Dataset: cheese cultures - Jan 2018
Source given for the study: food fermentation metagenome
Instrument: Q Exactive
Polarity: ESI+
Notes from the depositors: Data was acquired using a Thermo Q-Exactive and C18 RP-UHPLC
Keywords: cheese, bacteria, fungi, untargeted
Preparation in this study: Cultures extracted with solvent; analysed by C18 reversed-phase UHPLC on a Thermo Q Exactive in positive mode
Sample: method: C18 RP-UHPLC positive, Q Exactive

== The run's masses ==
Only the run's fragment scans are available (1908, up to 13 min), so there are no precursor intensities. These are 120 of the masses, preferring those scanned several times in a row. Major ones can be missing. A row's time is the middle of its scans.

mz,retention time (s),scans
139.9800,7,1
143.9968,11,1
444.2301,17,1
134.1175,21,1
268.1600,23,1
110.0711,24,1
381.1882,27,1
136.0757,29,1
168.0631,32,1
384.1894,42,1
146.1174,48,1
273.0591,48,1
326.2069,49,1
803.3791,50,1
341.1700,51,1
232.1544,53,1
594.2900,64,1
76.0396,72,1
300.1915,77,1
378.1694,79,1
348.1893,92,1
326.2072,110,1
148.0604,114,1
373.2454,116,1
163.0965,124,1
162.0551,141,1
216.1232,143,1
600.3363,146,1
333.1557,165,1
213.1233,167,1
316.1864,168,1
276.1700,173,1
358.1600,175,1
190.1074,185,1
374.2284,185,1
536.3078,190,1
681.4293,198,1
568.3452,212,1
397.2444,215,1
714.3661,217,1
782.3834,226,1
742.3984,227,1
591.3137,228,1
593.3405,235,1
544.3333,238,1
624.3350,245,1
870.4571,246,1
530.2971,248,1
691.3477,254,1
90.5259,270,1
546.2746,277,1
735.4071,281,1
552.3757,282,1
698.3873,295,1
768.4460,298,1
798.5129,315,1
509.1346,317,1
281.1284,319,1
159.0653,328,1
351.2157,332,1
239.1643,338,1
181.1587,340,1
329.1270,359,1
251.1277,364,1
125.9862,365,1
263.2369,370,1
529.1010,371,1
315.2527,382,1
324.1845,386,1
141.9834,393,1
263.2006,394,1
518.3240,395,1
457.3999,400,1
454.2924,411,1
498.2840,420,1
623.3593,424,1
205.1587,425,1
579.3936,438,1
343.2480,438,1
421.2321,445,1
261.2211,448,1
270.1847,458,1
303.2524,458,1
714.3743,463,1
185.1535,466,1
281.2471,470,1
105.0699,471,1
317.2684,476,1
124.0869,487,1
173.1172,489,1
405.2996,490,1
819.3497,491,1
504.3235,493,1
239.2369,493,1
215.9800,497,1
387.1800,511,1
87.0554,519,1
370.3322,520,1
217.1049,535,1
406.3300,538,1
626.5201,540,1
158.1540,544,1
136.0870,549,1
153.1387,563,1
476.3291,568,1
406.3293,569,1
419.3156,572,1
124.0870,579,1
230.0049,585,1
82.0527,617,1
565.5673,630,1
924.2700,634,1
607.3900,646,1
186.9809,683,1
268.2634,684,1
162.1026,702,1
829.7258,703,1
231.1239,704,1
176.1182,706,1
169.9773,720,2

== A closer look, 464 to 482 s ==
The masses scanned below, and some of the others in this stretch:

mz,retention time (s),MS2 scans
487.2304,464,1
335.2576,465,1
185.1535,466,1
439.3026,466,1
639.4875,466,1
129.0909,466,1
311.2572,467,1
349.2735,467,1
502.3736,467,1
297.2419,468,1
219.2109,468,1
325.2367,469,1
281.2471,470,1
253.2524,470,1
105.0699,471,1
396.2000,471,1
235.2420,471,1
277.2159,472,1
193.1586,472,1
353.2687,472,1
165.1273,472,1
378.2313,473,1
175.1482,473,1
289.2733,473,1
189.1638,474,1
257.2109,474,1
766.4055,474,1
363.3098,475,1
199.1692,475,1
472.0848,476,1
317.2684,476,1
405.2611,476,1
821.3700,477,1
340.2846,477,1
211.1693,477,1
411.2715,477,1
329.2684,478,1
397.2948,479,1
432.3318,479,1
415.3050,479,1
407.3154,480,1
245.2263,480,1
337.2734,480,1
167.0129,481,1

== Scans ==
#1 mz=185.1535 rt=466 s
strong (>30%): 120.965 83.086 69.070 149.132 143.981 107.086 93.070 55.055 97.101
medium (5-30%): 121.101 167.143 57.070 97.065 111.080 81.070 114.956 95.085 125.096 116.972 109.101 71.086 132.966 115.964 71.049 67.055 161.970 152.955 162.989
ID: Composition C11H21O2+; not identified further. Confidence 1.00.
Peak formulas, by exact mass:
- 55.055 C4H7+
- 57.070 C4H9+
- 67.055 C5H7+
- 69.070 C5H9+
- 71.049 C4H7O+
- 71.086 C5H11+
- 81.070 C6H9+
- 83.086 C6H11+
- 93.070 C7H9+
- 95.085 C7H11+
- 97.065 C6H9O+
- 97.101 C7H13+
- 107.086 C8H11+
- 109.101 C8H13+
- 111.080 C7H11O+
- 121.101 C9H13+
- 125.096 C8H13O+
- 149.132 C11H17+
- 167.143 C11H19O+

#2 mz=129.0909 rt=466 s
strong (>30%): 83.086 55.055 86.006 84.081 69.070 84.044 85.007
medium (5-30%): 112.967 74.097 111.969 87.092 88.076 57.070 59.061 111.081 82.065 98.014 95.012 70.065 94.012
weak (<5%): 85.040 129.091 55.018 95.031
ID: Mass differences fit H2O to 111.081, CH2O2 to 83.086, C2H4O2 to 69.070. By mass alone: 111.081 C7H11O+, 88.076 C4H10NO+, 87.092 C4H11N2+, 84.081 C5H10N+, 84.044 C4H6NO+, 83.086 C6H11+, 82.065 C5H8N+, 70.065 C4H8N+, 69.070 C5H9+, 59.061 C2H7N2+, 57.070 C4H9+, 55.055 C4H7+. Formula: undetermined. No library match.

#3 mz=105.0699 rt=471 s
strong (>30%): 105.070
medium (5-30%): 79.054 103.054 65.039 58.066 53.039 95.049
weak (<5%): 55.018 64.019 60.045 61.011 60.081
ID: Composition C8H9+; not identified further. Confidence 1.00.
Peak formulas, by exact mass:
- 53.039 C4H5+
- 65.039 C5H5+
- 79.054 C6H7+
- 105.070 C8H9+ precursor

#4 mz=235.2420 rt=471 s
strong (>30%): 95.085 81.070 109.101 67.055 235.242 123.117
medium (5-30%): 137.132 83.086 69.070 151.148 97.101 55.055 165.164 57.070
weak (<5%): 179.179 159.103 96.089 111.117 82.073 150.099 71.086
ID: Composition C17H31+; not identified further. Confidence 1.00.
Peak formulas, by exact mass:
- 55.055 C4H7+
- 57.070 C4H9+
- 67.055 C5H7+
- 69.070 C5H9+
- 81.070 C6H9+
- 83.086 C6H11+
- 95.085 C7H11+
- 97.101 C7H13+
- 109.101 C8H13+
- 123.117 C9H15+
- 137.132 C10H17+
- 151.148 C11H19+
- 165.164 C12H21+
- 179.179 C13H23+
- 235.242 C17H31+ precursor

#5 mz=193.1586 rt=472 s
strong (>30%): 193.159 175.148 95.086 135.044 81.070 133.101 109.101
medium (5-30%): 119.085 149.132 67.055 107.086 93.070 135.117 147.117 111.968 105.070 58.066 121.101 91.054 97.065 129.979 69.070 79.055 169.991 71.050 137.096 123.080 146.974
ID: Composition C13H21O+; not identified further. Confidence 1.00.
Peak formulas, by exact mass:
- 67.055 C5H7+
- 69.070 C5H9+
- 71.050 C4H7O+
- 79.055 C6H7+
- 81.070 C6H9+
- 91.054 C7H7+
- 93.070 C7H9+
- 95.086 C7H11+
- 97.065 C6H9O+
- 105.070 C8H9+
- 107.086 C8H11+
- 109.101 C8H13+
- 119.085 C9H11+
- 121.101 C9H13+
- 123.080 C8H11O+
- 133.101 C10H13+
- 135.117 C10H15+
- 137.096 C9H13O+
- 147.117 C11H15+
- 149.132 C11H17+
- 175.148 C13H19+
- 193.159 C13H21O+ precursor

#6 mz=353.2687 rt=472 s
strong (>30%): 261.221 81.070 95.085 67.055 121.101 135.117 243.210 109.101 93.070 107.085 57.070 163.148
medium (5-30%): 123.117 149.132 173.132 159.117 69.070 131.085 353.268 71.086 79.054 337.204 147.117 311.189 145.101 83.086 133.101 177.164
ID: Lipid MG 18:3 (C21H36O4, [M+H]+); chains and positions are not fixed. Confidence 0.93.
Peak formulas, by exact mass:
- 57.070 C4H9+
- 67.055 C5H7+
- 69.070 C5H9+
- 71.086 C5H11+
- 79.054 C6H7+
- 81.070 C6H9+
- 83.086 C6H11+
- 93.070 C7H9+
- 95.085 C7H11+
- 107.085 C8H11+
- 109.101 C8H13+
- 121.101 C9H13+
- 123.117 C9H15+
- 131.085 C10H11+
- 133.101 C10H13+
- 135.117 C10H15+
- 145.101 C11H13+
- 147.117 C11H15+
- 149.132 C11H17+
- 159.117 C12H15+
- 163.148 C12H19+
- 173.132 C13H17+
- 177.164 C13H21+
- 243.210 C18H27+
- 261.221 C18H29O+
- 353.268 C21H37O4+ precursor

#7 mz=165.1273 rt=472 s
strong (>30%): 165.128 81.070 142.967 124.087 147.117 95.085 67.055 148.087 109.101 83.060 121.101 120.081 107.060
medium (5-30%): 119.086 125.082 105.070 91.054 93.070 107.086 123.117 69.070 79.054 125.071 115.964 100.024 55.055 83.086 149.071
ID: Mass differences fit H2O to 147.117, C2H2O to 123.117, C2H6O to 119.086. By mass alone: 147.117 C11H15+, 124.087 C6H10N3+, 123.117 C9H15+, 121.101 C9H13+, 120.081 C8H10N+, 119.086 C9H11+, 109.101 C8H13+, 107.086 C8H11+, 107.060 C6H7N2+, 105.070 C8H9+, 95.085 C7H11+, 93.070 C7H9+, 91.054 C7H7+, 83.086 C6H11+, 81.070 C6H9+, 79.054 C6H7+, 69.070 C5H9+, 67.055 C5H7+, 55.055 C4H7+. Formula: undetermined. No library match.

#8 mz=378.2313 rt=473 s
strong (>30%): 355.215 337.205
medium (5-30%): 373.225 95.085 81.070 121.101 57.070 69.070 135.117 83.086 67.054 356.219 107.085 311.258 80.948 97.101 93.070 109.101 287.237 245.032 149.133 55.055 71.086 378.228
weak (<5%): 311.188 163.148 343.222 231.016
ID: By mass alone: 149.133 C11H17+, 135.117 C10H15+, 121.101 C9H13+, 109.101 C8H13+, 107.085 C8H11+, 97.101 C7H13+, 95.085 C7H11+, 93.070 C7H9+, 83.086 C6H11+, 81.070 C6H9+, 71.086 C5H11+, 69.070 C5H9+, 67.054 C5H7+, 57.070 C4H9+, 55.055 C4H7+. Formula: undetermined. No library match.

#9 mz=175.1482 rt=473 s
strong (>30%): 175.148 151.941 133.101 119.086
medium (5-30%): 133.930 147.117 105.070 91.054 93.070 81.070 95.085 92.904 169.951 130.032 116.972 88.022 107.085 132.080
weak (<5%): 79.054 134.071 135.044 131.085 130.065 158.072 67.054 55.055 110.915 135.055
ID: Composition C13H19+; not identified further. Confidence 1.00.
Peak formulas, by exact mass:
- 79.054 C6H7+
- 81.070 C6H9+
- 91.054 C7H7+
- 93.070 C7H9+
- 95.085 C7H11+
- 105.070 C8H9+
- 107.085 C8H11+
- 119.086 C9H11+
- 133.101 C10H13+
- 147.117 C11H15+
- 175.148 C13H19+ precursor

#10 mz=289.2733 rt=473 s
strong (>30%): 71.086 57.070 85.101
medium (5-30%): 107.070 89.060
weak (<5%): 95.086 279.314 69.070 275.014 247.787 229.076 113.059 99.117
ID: Likely formula C17H36O3 ([M+H]+, ion C17H37O3+). Confidence 0.99. Class: Organooxygen compounds.
Peak formulas, by exact mass:
- 57.070 C4H9+
- 71.086 C5H11+
- 85.101 C6H13+
- 107.070 C4H11O3+
Ranked candidates for C17H36O3 [M+H]+:
- 2-(2-tridecoxyethoxy)ethanol, CCCCCCCCCCCCCOCCOCCO 27%
- not listed 73%

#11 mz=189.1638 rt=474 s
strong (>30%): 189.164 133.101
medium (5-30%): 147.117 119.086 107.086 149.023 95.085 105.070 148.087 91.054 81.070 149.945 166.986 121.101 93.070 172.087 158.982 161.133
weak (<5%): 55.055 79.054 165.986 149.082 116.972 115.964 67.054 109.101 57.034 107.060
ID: Composition C14H21+; not identified further. Confidence 1.00.
Peak formulas, by exact mass:
- 55.055 C4H7+
- 67.054 C5H7+
- 79.054 C6H7+
- 81.070 C6H9+
- 91.054 C7H7+
- 93.070 C7H9+
- 95.085 C7H11+
- 105.070 C8H9+
- 107.086 C8H11+
- 109.101 C8H13+
- 119.086 C9H11+
- 121.101 C9H13+
- 133.101 C10H13+
- 147.117 C11H15+
- 161.133 C12H17+
- 189.164 C14H21+ precursor

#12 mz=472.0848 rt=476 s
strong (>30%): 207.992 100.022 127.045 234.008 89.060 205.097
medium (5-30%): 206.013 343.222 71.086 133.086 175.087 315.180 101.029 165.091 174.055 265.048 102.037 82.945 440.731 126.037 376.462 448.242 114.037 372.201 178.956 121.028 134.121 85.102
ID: By mass alone: 165.091 C10H13O2+, 133.086 C6H13O3+, 89.060 C4H9O2+, 85.102 C6H13+, 71.086 C5H11+. Formula: undetermined. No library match.

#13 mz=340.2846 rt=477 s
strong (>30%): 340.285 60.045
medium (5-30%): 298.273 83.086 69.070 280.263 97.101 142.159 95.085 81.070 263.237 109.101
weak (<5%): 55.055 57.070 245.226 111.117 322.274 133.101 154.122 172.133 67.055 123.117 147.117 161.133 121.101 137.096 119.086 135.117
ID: Likely formula C20H37NO3 ([M+H]+, ion C20H38NO3+). Confidence 0.80.
Peak formulas, by exact mass:
- 55.055 C4H7+
- 57.070 C4H9+
- 60.045 C2H6NO+
- 67.055 C5H7+
- 69.070 C5H9+
- 81.070 C6H9+
- 83.086 C6H11+
- 95.085 C7H11+
- 97.101 C7H13+
- 109.101 C8H13+
- 111.117 C8H15+
- 119.086 C9H11+
- 121.101 C9H13+
- 123.117 C9H15+
- 133.101 C10H13+
- 135.117 C10H15+
- 137.096 C9H13O+
- 142.159 C9H20N+
- 147.117 C11H15+
- 154.122 C9H16NO+
- 161.133 C12H17+
- 172.133 C9H18NO2+
- 245.226 C18H29+
- 263.237 C18H31O+
- 280.263 C18H34NO+
- 298.273 C18H36NO2+
- 322.274 C20H36NO2+
- 340.285 C20H38NO3+ precursor

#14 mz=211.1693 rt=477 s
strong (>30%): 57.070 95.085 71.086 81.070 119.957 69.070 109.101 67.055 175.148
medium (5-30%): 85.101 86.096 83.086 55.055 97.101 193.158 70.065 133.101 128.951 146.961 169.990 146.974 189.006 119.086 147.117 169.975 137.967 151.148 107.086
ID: The ion is best explained as C13H23O2+.
Peak formulas, by exact mass:
- 55.055 C4H7+
- 57.070 C4H9+
- 67.055 C5H7+
- 69.070 C5H9+
- 71.086 C5H11+
- 81.070 C6H9+
- 83.086 C6H11+
- 85.101 C6H13+
- 95.085 C7H11+
- 97.101 C7H13+
- 107.086 C8H11+
- 109.101 C8H13+
- 133.101 C10H13+
- 147.117 C11H15+
- 151.148 C11H19+
- 175.148 C13H19+
- 193.158 C13H21O+

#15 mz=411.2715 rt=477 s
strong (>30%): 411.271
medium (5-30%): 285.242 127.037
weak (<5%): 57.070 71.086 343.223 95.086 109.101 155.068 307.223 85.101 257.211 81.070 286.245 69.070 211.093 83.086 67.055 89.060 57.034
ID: Likely formula C21H40O6 ([M+Na]+, ion C21H40NaO6+). Confidence 0.93.
Peak formulas, by exact mass:
- 57.070 C4H9+
- 67.055 C5H7+
- 69.070 C5H9+
- 71.086 C5H11+
- 81.070 C6H9+
- 83.086 C6H11+
- 85.101 C6H13+
- 95.086 C7H11+
- 109.101 C8H13+
- 127.037 C4H8NaO3+
- 155.068 C6H12NaO3+
- 211.093 C9H16NaO4+
- 257.211 C15H29O3+
- 285.242 C17H33O3+
- 411.271 C21H40NaO6+ precursor

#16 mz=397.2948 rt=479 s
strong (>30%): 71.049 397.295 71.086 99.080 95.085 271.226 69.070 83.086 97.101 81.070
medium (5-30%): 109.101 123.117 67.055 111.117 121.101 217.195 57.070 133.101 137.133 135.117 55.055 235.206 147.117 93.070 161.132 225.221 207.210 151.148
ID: Composition C23H41O5+; not identified further. Confidence 0.99.
Peak formulas, by exact mass:
- 55.055 C4H7+
- 57.070 C4H9+
- 67.055 C5H7+
- 69.070 C5H9+
- 71.049 C4H7O+
- 71.086 C5H11+
- 81.070 C6H9+
- 83.086 C6H11+
- 93.070 C7H9+
- 95.085 C7H11+
- 97.101 C7H13+
- 99.080 C6H11O+
- 109.101 C8H13+
- 111.117 C8H15+
- 121.101 C9H13+
- 123.117 C9H15+
- 133.101 C10H13+
- 135.117 C10H15+
- 137.133 C10H17+
- 147.117 C11H15+
- 151.148 C11H19+
- 161.132 C12H17+
- 207.210 C15H27+
- 217.195 C16H25+
- 225.221 C15H29O+
- 235.206 C16H27O+
- 271.226 C16H31O3+
- 397.295 C23H41O5+ precursor

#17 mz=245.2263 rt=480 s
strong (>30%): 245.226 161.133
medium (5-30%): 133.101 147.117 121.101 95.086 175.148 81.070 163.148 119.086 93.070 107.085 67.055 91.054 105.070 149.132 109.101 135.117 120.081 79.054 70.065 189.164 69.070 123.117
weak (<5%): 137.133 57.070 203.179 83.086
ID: The ion is best explained as C18H29+.
Peak formulas, by exact mass:
- 57.070 C4H9+
- 67.055 C5H7+
- 69.070 C5H9+
- 79.054 C6H7+
- 81.070 C6H9+
- 83.086 C6H11+
- 91.054 C7H7+
- 93.070 C7H9+
- 95.086 C7H11+
- 105.070 C8H9+
- 107.085 C8H11+
- 109.101 C8H13+
- 119.086 C9H11+
- 121.101 C9H13+
- 123.117 C9H15+
- 133.101 C10H13+
- 135.117 C10H15+
- 137.133 C10H17+
- 147.117 C11H15+
- 149.132 C11H17+
- 161.133 C12H17+
- 163.148 C12H19+
- 175.148 C13H19+
- 189.164 C14H21+
- 203.179 C15H23+
- 245.226 C18H29+ precursor

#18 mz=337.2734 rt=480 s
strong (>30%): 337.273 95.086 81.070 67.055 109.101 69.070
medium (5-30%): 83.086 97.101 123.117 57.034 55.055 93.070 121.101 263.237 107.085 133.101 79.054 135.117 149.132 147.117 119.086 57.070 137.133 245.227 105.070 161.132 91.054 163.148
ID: Composition C21H37O3+; not identified further. Confidence 1.00.
Peak formulas, by exact mass:
- 55.055 C4H7+
- 57.034 C3H5O+
- 57.070 C4H9+
- 67.055 C5H7+
- 69.070 C5H9+
- 79.054 C6H7+
- 81.070 C6H9+
- 83.086 C6H11+
- 91.054 C7H7+
- 93.070 C7H9+
- 95.086 C7H11+
- 97.101 C7H13+
- 105.070 C8H9+
- 107.085 C8H11+
- 109.101 C8H13+
- 119.086 C9H11+
- 121.101 C9H13+
- 123.117 C9H15+
- 133.101 C10H13+
- 135.117 C10H15+
- 137.133 C10H17+
- 147.117 C11H15+
- 149.132 C11H17+
- 161.132 C12H17+
- 163.148 C12H19+
- 245.227 C18H29+
- 263.237 C18H31O+
- 337.273 C21H37O3+ precursor

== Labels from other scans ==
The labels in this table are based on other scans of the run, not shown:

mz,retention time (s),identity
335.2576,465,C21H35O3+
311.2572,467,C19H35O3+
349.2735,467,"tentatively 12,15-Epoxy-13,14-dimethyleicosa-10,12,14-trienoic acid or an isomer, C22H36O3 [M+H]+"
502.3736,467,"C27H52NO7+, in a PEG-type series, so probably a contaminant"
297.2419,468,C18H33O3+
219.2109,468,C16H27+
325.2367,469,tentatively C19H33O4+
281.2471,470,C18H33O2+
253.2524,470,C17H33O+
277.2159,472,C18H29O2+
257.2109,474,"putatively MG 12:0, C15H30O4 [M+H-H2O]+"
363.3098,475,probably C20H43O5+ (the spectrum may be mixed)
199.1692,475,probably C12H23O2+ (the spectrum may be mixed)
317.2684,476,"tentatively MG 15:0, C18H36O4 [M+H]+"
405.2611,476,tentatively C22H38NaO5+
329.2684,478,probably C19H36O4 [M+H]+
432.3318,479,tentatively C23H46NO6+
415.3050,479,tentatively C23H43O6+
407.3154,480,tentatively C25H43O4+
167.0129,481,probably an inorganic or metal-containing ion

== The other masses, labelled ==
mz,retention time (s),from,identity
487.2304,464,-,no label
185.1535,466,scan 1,C11H21O2+
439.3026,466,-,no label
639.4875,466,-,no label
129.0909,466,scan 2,no label
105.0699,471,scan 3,C8H9+
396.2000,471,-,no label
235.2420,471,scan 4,C17H31+
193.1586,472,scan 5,C13H21O+
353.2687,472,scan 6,"MG 18:3, C21H36O4 [M+H]+"
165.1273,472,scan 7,no label
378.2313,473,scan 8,no label
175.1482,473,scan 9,C13H19+
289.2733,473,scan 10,probably C17H36O3 [M+H]+
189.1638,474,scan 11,C14H21+
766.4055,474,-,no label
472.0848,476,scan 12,no label
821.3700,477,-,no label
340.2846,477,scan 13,probably C20H37NO3 [M+H]+
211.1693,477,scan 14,C13H23O2+
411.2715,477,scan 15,probably C21H40O6 [M+Na]+
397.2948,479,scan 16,C23H41O5+
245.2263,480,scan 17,C18H29+
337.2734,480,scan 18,C21H37O3+